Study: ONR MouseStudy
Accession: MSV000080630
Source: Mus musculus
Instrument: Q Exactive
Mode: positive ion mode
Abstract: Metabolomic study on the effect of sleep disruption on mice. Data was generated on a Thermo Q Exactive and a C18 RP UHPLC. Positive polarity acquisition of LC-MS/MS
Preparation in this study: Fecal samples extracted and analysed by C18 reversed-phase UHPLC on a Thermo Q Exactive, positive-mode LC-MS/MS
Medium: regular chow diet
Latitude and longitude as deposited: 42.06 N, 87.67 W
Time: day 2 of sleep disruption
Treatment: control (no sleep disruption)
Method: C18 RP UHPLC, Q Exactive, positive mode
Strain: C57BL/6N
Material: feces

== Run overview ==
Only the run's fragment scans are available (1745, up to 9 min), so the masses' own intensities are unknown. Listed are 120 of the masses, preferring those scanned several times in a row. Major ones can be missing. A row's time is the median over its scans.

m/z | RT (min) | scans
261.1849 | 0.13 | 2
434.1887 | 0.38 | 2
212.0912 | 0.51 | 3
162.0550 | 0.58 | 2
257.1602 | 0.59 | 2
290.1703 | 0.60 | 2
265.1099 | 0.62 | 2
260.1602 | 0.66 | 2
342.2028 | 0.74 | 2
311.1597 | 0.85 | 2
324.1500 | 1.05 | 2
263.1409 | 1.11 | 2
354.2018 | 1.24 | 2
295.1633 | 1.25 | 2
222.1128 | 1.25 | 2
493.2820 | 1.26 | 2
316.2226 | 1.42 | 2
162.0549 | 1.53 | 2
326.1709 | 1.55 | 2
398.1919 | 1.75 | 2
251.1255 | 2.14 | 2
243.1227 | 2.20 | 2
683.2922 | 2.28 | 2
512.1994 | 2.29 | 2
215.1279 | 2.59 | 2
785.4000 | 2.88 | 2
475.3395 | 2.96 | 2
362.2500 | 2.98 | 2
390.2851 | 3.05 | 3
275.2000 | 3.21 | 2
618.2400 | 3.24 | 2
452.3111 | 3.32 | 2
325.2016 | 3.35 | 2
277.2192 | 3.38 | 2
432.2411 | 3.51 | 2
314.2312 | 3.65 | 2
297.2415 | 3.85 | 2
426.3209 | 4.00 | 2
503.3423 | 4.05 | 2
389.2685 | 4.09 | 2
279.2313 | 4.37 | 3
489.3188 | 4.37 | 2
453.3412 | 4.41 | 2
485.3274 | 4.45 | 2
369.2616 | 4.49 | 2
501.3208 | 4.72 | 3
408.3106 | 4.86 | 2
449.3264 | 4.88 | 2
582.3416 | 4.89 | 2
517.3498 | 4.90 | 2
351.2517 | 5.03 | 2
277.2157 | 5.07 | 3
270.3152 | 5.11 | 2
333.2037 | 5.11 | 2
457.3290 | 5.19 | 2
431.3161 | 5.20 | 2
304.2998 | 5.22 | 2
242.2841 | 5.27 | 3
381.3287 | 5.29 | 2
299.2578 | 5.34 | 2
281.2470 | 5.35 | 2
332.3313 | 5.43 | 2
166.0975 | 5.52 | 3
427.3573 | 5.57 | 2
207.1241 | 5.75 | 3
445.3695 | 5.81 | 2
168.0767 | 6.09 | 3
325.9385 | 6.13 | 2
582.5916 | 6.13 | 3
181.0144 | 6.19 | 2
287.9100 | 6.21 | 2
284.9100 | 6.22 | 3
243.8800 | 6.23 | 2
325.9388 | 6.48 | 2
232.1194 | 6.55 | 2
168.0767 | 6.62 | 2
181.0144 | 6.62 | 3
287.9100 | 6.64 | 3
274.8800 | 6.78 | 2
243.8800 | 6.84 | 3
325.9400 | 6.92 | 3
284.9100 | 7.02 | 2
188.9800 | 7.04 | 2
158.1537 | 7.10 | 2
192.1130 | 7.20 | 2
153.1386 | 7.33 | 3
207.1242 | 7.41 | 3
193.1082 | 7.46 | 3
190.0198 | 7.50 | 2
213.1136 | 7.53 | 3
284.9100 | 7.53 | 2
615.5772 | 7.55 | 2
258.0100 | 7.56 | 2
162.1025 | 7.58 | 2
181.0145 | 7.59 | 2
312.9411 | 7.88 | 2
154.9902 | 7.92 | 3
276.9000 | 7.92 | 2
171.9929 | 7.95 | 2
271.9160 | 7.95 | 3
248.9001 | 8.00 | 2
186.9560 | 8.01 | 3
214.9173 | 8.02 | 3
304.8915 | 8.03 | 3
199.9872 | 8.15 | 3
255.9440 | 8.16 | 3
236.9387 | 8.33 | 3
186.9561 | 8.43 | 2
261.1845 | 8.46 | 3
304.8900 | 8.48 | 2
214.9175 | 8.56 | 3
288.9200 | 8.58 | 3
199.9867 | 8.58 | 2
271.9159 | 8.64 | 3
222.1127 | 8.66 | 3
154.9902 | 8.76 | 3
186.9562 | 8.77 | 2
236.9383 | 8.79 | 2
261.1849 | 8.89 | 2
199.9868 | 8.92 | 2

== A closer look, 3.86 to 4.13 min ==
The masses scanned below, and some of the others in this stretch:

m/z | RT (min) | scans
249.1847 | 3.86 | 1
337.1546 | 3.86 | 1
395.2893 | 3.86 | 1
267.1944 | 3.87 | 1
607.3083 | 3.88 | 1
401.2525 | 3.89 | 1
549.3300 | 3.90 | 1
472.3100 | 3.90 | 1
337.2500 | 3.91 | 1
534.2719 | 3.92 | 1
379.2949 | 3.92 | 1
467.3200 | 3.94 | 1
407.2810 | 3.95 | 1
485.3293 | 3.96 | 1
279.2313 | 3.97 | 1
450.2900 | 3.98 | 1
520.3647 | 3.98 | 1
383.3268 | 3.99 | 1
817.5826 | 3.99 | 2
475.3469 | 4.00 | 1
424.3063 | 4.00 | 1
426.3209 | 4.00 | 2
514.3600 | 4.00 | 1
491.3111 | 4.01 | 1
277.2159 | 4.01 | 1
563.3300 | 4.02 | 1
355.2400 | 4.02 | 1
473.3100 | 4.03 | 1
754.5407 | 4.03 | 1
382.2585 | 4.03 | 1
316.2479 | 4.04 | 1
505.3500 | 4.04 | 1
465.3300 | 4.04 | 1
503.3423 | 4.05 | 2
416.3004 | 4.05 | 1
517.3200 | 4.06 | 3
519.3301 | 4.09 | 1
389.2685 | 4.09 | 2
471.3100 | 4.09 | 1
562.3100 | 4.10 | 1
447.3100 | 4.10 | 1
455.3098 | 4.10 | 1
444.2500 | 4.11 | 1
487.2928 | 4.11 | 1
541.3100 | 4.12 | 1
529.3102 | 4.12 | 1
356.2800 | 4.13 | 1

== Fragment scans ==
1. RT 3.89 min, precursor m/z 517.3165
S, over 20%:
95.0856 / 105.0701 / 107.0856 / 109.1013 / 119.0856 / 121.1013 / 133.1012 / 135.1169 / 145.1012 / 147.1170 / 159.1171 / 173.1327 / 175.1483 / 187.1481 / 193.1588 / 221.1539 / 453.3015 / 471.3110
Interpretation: Neutral losses: CH2O2 to 471.3110, CH2O2 + H2O to 453.3015. Fragments with one fitting formula: 173.1327 C13H17+, 159.1171 C12H15+, 147.1170 C11H15+, 145.1012 C11H13+, 135.1169 C10H15+, 133.1012 C10H13+, 119.0856 C9H11+, 109.1013 C8H13+, 107.0856 C8H11+, 105.0701 C8H9+, 95.0856 C7H11+.

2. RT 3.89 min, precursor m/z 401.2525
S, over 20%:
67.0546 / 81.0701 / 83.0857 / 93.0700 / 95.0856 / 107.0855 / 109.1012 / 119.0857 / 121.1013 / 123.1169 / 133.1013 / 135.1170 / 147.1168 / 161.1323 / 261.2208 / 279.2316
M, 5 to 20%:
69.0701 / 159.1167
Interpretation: Fragments with one fitting formula: 161.1323 C12H17+, 159.1167 C12H15+, 147.1168 C11H15+, 135.1170 C10H15+, 133.1013 C10H13+, 123.1169 C9H15+, 119.0857 C9H11+, 109.1012 C8H13+, 107.0855 C8H11+, 95.0856 C7H11+, 93.0700 C7H9+, 83.0857 C6H11+, 81.0701 C6H9+, 69.0701 C5H9+, 67.0546 C5H7+.

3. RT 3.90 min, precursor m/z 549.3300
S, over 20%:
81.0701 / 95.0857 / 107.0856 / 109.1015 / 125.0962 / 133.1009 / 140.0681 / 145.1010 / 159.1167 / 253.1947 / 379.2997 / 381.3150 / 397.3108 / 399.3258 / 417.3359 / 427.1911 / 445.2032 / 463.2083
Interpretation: Fragments with one fitting formula: 159.1167 C12H15+, 145.1010 C11H13+, 133.1009 C10H13+, 109.1015 C8H13+, 107.0856 C8H11+, 95.0857 C7H11+, 81.0701 C6H9+.

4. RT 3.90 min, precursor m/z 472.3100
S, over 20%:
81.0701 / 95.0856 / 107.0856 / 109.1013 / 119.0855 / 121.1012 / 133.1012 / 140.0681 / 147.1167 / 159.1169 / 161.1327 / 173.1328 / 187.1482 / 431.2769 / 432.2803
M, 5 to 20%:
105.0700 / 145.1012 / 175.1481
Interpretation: Tentative composition C29H43O5+. What was isolated is the M+1 isotope of that ion. Confidence 0.52.

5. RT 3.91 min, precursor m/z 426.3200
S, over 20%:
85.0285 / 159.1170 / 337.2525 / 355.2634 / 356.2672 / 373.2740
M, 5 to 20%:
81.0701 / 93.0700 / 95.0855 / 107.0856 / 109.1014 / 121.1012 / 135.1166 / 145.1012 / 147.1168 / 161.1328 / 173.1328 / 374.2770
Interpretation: Ion formula C24H44NO5+; adduct and structure open. Confidence 1.00. Likely class: Steroids and steroid derivatives.
Peaks: 81.0701 = C6H9+ | 85.0285 = C4H5O2+ | 93.0700 = C7H9+ | 95.0855 = C7H11+ | 107.0856 = C8H11+ | 109.1014 = C8H13+ | 135.1166 = C10H15+ | 145.1012 = C11H13+ | 147.1168 = C11H15+ | 159.1170 = C12H15+ | 161.1328 = C12H17+ | 173.1328 = C13H17+ | 337.2525 = C24H33O+ | 355.2634 = C24H35O2+ | 373.2740 = C24H37O3+

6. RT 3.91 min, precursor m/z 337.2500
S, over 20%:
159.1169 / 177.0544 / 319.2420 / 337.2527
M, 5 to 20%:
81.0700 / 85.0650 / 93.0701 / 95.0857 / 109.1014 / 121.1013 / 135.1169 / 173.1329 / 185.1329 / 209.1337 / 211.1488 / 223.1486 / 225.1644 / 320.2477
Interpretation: Tentative composition C24H33O+. A better scan would help confirm this. Confidence 0.72.
Peaks: 81.0700 = C6H9+ | 85.0650 = C5H9O+ | 93.0701 = C7H9+ | 95.0857 = C7H11+ | 109.1014 = C8H13+ | 135.1169 = C10H15+ | 159.1169 = C12H15+ | 173.1329 = C13H17+ | 185.1329 = C14H17+ | 209.1337 = C16H17+ | 211.1488 = C16H19+ | 223.1486 = C17H19+ | 225.1644 = C17H21+ | 319.2420 = C24H31+ | 337.2527 = C24H33O+ precursor

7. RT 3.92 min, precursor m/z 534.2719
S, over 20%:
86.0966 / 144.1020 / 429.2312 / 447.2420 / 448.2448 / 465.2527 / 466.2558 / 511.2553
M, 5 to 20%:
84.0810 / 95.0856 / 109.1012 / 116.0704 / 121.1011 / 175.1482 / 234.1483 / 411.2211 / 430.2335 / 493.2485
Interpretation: Tentative formulas, best first: C25H44NO9S+ 0.19. Fragments with one fitting formula: 116.0704 C5H10NO2+, 109.1012 C8H13+, 95.0856 C7H11+, 86.0966 C5H12N+, 84.0810 C5H10N+.

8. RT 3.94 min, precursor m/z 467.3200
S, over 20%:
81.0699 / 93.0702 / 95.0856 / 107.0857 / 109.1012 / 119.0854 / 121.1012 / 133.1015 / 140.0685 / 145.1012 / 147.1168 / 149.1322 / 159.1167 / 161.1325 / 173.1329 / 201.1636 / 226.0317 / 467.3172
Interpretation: Fragments with one fitting formula: 173.1329 C13H17+, 161.1325 C12H17+, 159.1167 C12H15+, 149.1322 C11H17+, 147.1168 C11H15+, 145.1012 C11H13+, 133.1015 C10H13+, 119.0854 C9H11+, 109.1012 C8H13+, 107.0857 C8H11+, 95.0856 C7H11+, 93.0702 C7H9+, 81.0699 C6H9+.

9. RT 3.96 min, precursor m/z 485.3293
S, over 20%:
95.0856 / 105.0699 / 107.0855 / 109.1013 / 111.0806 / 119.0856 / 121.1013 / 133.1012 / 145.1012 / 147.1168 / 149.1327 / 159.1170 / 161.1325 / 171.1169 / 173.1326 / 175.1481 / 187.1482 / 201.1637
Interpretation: Ion C30H45O5+, likely [M+H]+ of C30H44O5; structure open. Confidence 0.85.
Peaks: 95.0856 = C7H11+ | 105.0699 = C8H9+ | 107.0855 = C8H11+ | 109.1013 = C8H13+ | 111.0806 = C7H11O+ | 119.0856 = C9H11+ | 133.1012 = C10H13+ | 145.1012 = C11H13+ | 147.1168 = C11H15+ | 149.1327 = C11H17+ | 159.1170 = C12H15+ | 161.1325 = C12H17+ | 171.1169 = C13H15+ | 173.1326 = C13H17+ | 175.1481 = C13H19+ | 187.1482 = C14H19+ | 201.1637 = C15H21+

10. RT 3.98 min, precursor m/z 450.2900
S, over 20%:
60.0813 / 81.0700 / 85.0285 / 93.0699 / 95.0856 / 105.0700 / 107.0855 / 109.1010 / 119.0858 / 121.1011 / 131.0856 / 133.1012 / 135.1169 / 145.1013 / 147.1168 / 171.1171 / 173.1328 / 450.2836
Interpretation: Fragments with one fitting formula: 173.1328 C13H17+, 171.1171 C13H15+, 147.1168 C11H15+, 145.1013 C11H13+, 135.1169 C10H15+, 133.1012 C10H13+, 131.0856 C10H11+, 119.0858 C9H11+, 109.1010 C8H13+, 107.0855 C8H11+, 105.0700 C8H9+, 95.0856 C7H11+, 93.0699 C7H9+, 85.0285 C4H5O2+, 81.0700 C6H9+, 60.0813 C3H10N+.

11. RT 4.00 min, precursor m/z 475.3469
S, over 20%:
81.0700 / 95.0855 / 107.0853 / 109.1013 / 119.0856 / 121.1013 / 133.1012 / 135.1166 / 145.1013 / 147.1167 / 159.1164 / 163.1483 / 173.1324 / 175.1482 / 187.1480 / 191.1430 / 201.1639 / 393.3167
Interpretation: Tentative formulas, best first: C23H47N4O6+ 0.10. Fragments with one fitting formula: 173.1324 C13H17+, 163.1483 C12H19+, 159.1164 C12H15+, 147.1167 C11H15+, 145.1013 C11H13+, 135.1166 C10H15+, 133.1012 C10H13+, 119.0856 C9H11+, 109.1013 C8H13+, 107.0853 C8H11+, 95.0855 C7H11+, 81.0700 C6H9+.

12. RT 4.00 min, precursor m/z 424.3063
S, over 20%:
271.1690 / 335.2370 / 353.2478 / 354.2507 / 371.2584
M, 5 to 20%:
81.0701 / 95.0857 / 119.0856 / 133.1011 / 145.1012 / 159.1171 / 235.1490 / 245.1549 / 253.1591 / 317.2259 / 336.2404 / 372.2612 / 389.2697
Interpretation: Likely 3-alpha-7-beta-12-keto, CC(CCC(=O)O)C1CCC2C3C(O)CC4CC(O)CCC4(C)C3CC(=O)C12C or a close isomer (C24H38O5, [M+NH4]+). Confidence 0.77. Likely class: Steroids and steroid derivatives. A better scan would help confirm this.
Structure candidates for C24H38O5 [M+NH4]+, most likely first: 3-alpha-7-beta-12-keto, CC(CCC(=O)O)C1CCC2C3C(O)CC4CC(O)CCC4(C)C3CC(=O)C12C 37% | CC(CCC(=O)O)C1CCC2C3OC(=O)CC4CC(O)CCC4(C)C3CCC12C 12% | 3alpha,9alpha-Dihydroxy-11-oxo-5beta-cholan-24-oic Acid, CC(CCC(=O)O)C1CCC2C3CCC4CC(O)CCC4(C)C3(O)C(=O)CC12C 11% | 3alpha,12beta-Dihydroxy-11-oxo-5beta-cholan-24-oic Acid, CC(CCC(=O)O)C1CCC2C3CCC4CC(O)CCC4(C)C3C(=O)C(O)C12C 8% | CC(CCC(=O)O)C1CCC2C3CCC4CC(O)CCC4(C)C3CC(=O)OC12C 6% | not listed 26%
Peaks: 81.0701 = C6H9+ | 95.0857 = C7H11+ | 119.0856 = C9H11+ | 133.1011 = C10H13+ | 145.1012 = C11H13+ | 159.1171 = C12H15+ | 335.2370 = C24H31O+ | 353.2478 = C24H33O2+ | 371.2584 = C24H35O3+ | 389.2697 = C24H37O4+

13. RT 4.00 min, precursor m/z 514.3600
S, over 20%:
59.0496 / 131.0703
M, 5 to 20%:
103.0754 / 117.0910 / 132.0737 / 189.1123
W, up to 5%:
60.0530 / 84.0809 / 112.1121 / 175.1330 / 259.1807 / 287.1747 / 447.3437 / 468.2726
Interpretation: Ion C24H52NO10+, likely [M+NH4]+ of C24H48O10; structure open. Confidence 0.97.
Structure candidates for C24H48O10 [M+NH4]+, most likely first: CC(O)COC(C)COC(C)COC(C)COC(C)COC(C)COC(C)COC(C)C(=O)O (in silico) 16% | CC(O)COC(C)COC(C)COC(C)C(=O)OC(C)COC(C)COC(C)COC(C)CO 8% | CC(O)COC(C)COC(C)COC(C)COC(C)COC(C)COC(C)COCCC(=O)O 4% | not listed 72%
Peaks: 59.0496 = C3H7O+ | 103.0754 = C5H11O2+ | 117.0910 = C6H13O2+ | 131.0703 = C6H11O3+ | 189.1123 = C9H17O4+

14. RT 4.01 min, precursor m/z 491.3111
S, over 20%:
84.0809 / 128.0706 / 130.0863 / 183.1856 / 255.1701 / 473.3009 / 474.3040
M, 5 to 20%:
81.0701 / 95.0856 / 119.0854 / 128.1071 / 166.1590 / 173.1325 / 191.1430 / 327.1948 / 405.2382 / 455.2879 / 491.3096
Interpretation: Tentative composition C27H43N2O6+. Confidence 0.77.
Peaks: 81.0701 = C6H9+ | 84.0809 = C5H10N+ | 95.0856 = C7H11+ | 119.0854 = C9H11+ | 128.0706 = C6H10NO2+ | 128.1071 = C7H14NO+ | 130.0863 = C6H12NO2+ | 166.1590 = C11H20N+ | 173.1325 = C13H17+ | 183.1856 = C11H23N2+ | 191.1430 = C13H19O+ | 255.1701 = C13H23N2O3+ | 327.1948 = C21H27O3+ | 405.2382 = C22H33N2O5+ | 455.2879 = C27H39N2O4+ | 473.3009 = C27H41N2O5+ | 491.3096 = C27H43N2O6+ precursor

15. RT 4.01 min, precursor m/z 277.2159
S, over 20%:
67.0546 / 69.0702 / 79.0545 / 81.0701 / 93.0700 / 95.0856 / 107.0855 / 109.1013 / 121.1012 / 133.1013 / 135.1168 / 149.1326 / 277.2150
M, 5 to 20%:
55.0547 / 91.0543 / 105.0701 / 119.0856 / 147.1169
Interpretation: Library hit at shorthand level: FA 18:3;O | C18H30O3 | [M+H-H2O]+.
Peaks: 55.0547 = C4H7+ | 67.0546 = C5H7+ | 69.0702 = C5H9+ | 79.0545 = C6H7+ | 81.0701 = C6H9+ | 91.0543 = C7H7+ | 93.0700 = C7H9+ | 95.0856 = C7H11+ | 105.0701 = C8H9+ | 107.0855 = C8H11+ | 109.1013 = C8H13+ | 119.0856 = C9H11+ | 133.1013 = C10H13+ | 135.1168 = C10H15+ | 147.1169 = C11H15+ | 149.1326 = C11H17+ | 277.2150 = C18H29O2+ precursor

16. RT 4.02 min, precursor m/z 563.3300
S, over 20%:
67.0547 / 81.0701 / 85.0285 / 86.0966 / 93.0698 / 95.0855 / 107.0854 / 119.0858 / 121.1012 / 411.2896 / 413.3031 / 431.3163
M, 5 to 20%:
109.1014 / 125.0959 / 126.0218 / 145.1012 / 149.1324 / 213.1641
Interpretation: Fragments with one fitting formula: 149.1324 C11H17+, 145.1012 C11H13+, 119.0858 C9H11+, 109.1014 C8H13+, 107.0854 C8H11+, 95.0855 C7H11+, 93.0698 C7H9+, 86.0966 C5H12N+, 85.0285 C4H5O2+, 81.0701 C6H9+, 67.0547 C5H7+.

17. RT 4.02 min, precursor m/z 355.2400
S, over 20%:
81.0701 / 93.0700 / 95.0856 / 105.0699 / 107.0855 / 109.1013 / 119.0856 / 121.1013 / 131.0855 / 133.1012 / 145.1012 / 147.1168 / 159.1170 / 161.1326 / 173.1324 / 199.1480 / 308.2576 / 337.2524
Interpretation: Fragments with one fitting formula: 173.1324 C13H17+, 161.1326 C12H17+, 159.1170 C12H15+, 147.1168 C11H15+, 145.1012 C11H13+, 133.1012 C10H13+, 131.0855 C10H11+, 119.0856 C9H11+, 109.1013 C8H13+, 107.0855 C8H11+, 105.0699 C8H9+, 95.0856 C7H11+, 93.0700 C7H9+, 81.0701 C6H9+.

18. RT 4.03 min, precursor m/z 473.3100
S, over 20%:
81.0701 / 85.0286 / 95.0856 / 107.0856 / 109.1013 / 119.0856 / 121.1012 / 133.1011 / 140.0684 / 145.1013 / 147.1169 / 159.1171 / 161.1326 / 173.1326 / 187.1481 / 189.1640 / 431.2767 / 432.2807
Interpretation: Fragments with one fitting formula: 173.1326 C13H17+, 161.1326 C12H17+, 159.1171 C12H15+, 147.1169 C11H15+, 145.1013 C11H13+, 133.1011 C10H13+, 119.0856 C9H11+, 109.1013 C8H13+, 107.0856 C8H11+, 95.0856 C7H11+, 85.0286 C4H5O2+, 81.0701 C6H9+.

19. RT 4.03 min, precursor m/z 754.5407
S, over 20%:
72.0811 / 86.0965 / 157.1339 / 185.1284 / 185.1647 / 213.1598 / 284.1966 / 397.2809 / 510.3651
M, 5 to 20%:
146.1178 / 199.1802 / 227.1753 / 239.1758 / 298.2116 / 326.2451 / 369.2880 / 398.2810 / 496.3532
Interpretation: Ion C38H72N7O8+, likely [M+H]+ of C38H71N7O8; structure open. Confidence 0.97.
Peaks: 72.0811 = C4H10N+ | 86.0965 = C5H12N+ | 146.1178 = C7H16NO2+ | 157.1339 = C8H17N2O+ | 185.1284 = C9H17N2O2+ | 185.1647 = C10H21N2O+ | 199.1802 = C11H23N2O+ | 213.1598 = C11H21N2O2+ | 227.1753 = C12H23N2O2+ | 239.1758 = C13H23N2O2+ | 284.1966 = C14H26N3O3+ | 298.2116 = C15H28N3O3+ | 326.2451 = C17H32N3O3+ | 398.2810 = C24H36N3O2+ | 496.3532 = C25H46N5O5+

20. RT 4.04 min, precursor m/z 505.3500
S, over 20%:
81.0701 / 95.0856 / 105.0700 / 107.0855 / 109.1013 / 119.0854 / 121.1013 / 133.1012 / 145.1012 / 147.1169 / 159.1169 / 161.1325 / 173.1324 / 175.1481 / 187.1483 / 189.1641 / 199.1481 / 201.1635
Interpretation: Ion C30H49O6+, likely [M+H]+ of C30H48O6; structure open. Confidence 0.81.
Peaks: 81.0701 = C6H9+ | 95.0856 = C7H11+ | 105.0700 = C8H9+ | 107.0855 = C8H11+ | 109.1013 = C8H13+ | 119.0854 = C9H11+ | 133.1012 = C10H13+ | 145.1012 = C11H13+ | 147.1169 = C11H15+ | 159.1169 = C12H15+ | 161.1325 = C12H17+ | 173.1324 = C13H17+ | 175.1481 = C13H19+ | 187.1483 = C14H19+ | 189.1641 = C14H21+ | 199.1481 = C15H19+ | 201.1635 = C15H21+

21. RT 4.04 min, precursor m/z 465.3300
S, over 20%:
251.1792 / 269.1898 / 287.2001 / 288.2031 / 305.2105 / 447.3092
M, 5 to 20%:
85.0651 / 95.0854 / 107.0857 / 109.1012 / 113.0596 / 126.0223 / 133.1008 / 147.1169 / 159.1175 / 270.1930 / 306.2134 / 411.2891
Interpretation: Fragments with one fitting formula: 159.1175 C12H15+, 147.1169 C11H15+, 133.1008 C10H13+, 109.1012 C8H13+, 107.0857 C8H11+, 95.0854 C7H11+.

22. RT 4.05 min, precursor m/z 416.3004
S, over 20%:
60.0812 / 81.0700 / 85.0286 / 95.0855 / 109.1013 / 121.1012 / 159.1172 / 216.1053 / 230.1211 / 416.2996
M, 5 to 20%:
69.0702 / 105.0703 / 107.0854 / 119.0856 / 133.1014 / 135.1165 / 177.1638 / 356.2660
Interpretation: Lipid: CAR 15:1;O2 (C22H41NO6, [M+H]+).
Peaks: 60.0812 = C3H10N+ | 69.0702 = C5H9+ | 81.0700 = C6H9+ | 85.0286 = C4H5O2+ | 95.0855 = C7H11+ | 105.0703 = C8H9+ | 107.0854 = C8H11+ | 109.1013 = C8H13+ | 119.0856 = C9H11+ | 133.1014 = C10H13+ | 135.1165 = C10H15+ | 159.1172 = C12H15+ | 177.1638 = C13H21+ | 416.2996 = C22H42NO6+ precursor

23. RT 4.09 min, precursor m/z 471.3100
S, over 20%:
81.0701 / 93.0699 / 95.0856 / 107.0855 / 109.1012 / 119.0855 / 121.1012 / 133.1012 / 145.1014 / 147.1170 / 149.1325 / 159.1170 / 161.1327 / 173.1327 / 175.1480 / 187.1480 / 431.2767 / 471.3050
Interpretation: Tentative composition C27H44NaO5+. Confidence 0.50.
Structure candidates for C27H44O5 [M+Na]+, most likely first: C=CCC1C(O)C2C(CC(O)C3(C)C(C(C)CCC(=O)O)CCC23)C2(C)CCC(O)CC12 10% | C=CCOC(=O)CCC(C)C1CCC2C3C(O)CC4CC(O)CCC4(C)C3CC(O)C12C 3% | not listed 87%
Peaks: 81.0701 = C6H9+ | 93.0699 = C7H9+ | 95.0856 = C7H11+ | 107.0855 = C8H11+ | 109.1012 = C8H13+ | 119.0855 = C9H11+ | 133.1012 = C10H13+ | 145.1014 = C11H13+ | 147.1170 = C11H15+ | 149.1325 = C11H17+ | 159.1170 = C12H15+ | 161.1327 = C12H17+ | 173.1327 = C13H17+ | 175.1480 = C13H19+ | 187.1480 = C14H19+ | 471.3050 = C27H44NaO5+ precursor

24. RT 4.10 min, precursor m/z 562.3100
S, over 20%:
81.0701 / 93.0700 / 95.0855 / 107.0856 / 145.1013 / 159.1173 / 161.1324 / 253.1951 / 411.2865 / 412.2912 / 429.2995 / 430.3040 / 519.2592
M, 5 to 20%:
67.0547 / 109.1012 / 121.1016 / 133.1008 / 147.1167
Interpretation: Fragments with one fitting formula: 161.1324 C12H17+, 159.1173 C12H15+, 147.1167 C11H15+, 145.1013 C11H13+, 133.1008 C10H13+, 109.1012 C8H13+, 107.0856 C8H11+, 95.0855 C7H11+, 93.0700 C7H9+, 81.0701 C6H9+, 67.0547 C5H7+.

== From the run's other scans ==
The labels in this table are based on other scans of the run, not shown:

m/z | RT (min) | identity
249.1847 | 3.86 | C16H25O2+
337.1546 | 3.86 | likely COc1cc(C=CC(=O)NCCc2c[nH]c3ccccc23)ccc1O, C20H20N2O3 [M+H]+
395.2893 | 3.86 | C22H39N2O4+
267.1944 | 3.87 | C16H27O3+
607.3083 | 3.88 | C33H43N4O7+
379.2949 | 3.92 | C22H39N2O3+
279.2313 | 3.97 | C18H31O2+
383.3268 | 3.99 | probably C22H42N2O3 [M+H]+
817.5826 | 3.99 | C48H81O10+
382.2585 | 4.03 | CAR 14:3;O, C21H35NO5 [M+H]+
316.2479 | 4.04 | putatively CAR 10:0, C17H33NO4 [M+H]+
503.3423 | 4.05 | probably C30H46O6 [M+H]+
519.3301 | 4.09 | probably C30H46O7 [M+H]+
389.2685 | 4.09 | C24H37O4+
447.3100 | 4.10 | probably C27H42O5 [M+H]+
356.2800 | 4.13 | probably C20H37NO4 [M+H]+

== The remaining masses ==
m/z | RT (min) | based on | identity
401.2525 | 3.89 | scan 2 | unlabelled
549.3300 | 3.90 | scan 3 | unlabelled
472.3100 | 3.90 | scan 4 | perhaps an isotope peak of C29H43O5+
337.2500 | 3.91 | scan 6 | tentatively C24H33O+
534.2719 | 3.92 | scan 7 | unlabelled
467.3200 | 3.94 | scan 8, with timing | probably [M+H-H2O]+ of the molecule that gives 485.3293 (C30H44O5)
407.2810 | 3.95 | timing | probably [M+H]+ of the molecule that gives 424.3063 (likely 3-alpha-7-beta-12-keto or an isomer)
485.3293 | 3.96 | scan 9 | probably C30H44O5 [M+H]+
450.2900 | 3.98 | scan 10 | unlabelled
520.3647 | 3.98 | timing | probably [M+NH4]+ of the molecule that gives 503.3423 (C30H46O6)
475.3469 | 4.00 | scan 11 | unlabelled
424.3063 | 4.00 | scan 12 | likely 3-alpha-7-beta-12-keto or an isomer, C24H38O5 [M+NH4]+
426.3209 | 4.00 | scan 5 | C24H44NO5+
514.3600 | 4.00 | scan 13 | probably C24H48O10 [M+NH4]+
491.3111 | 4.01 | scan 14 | tentatively C27H43N2O6+
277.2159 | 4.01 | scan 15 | putatively FA 18:3;O, C18H30O3 [M+H-H2O]+
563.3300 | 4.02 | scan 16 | unlabelled
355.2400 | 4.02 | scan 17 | unlabelled
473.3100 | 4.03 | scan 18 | unlabelled
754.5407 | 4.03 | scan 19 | probably C38H71N7O8 [M+H]+
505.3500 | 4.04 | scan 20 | probably C30H48O6 [M+H]+
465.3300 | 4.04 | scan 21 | unlabelled
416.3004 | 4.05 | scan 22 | CAR 15:1;O2, C22H41NO6 [M+H]+
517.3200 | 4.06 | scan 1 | unlabelled
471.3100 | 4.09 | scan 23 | tentatively C27H44NaO5+
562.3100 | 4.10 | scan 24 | unlabelled
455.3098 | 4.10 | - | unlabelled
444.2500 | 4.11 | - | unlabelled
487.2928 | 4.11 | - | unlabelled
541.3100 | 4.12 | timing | probably [M+Na]+ of the molecule that gives 519.3301 (C30H46O7)
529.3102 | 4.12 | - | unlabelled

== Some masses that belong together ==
- At 3.96 min, 2 masses probably come from one molecule, C30H44O5: 485.3293 [M+H]+ and 467.3200 [M+H-H2O]+.
- At 4.00 min, 2 masses probably come from one molecule, likely 3-alpha-7-beta-12-keto or an isomer (C24H38O5): 424.3063 [M+NH4]+ and 407.2810 [M+H]+.
- At 4.05 min, 2 masses probably come from one molecule, C30H46O6: 503.3423 [M+H]+ and 520.3647 [M+NH4]+.
- At 4.09 min, 2 masses probably come from one molecule, C30H46O7: 519.3301 [M+H]+ and 541.3100 [M+Na]+.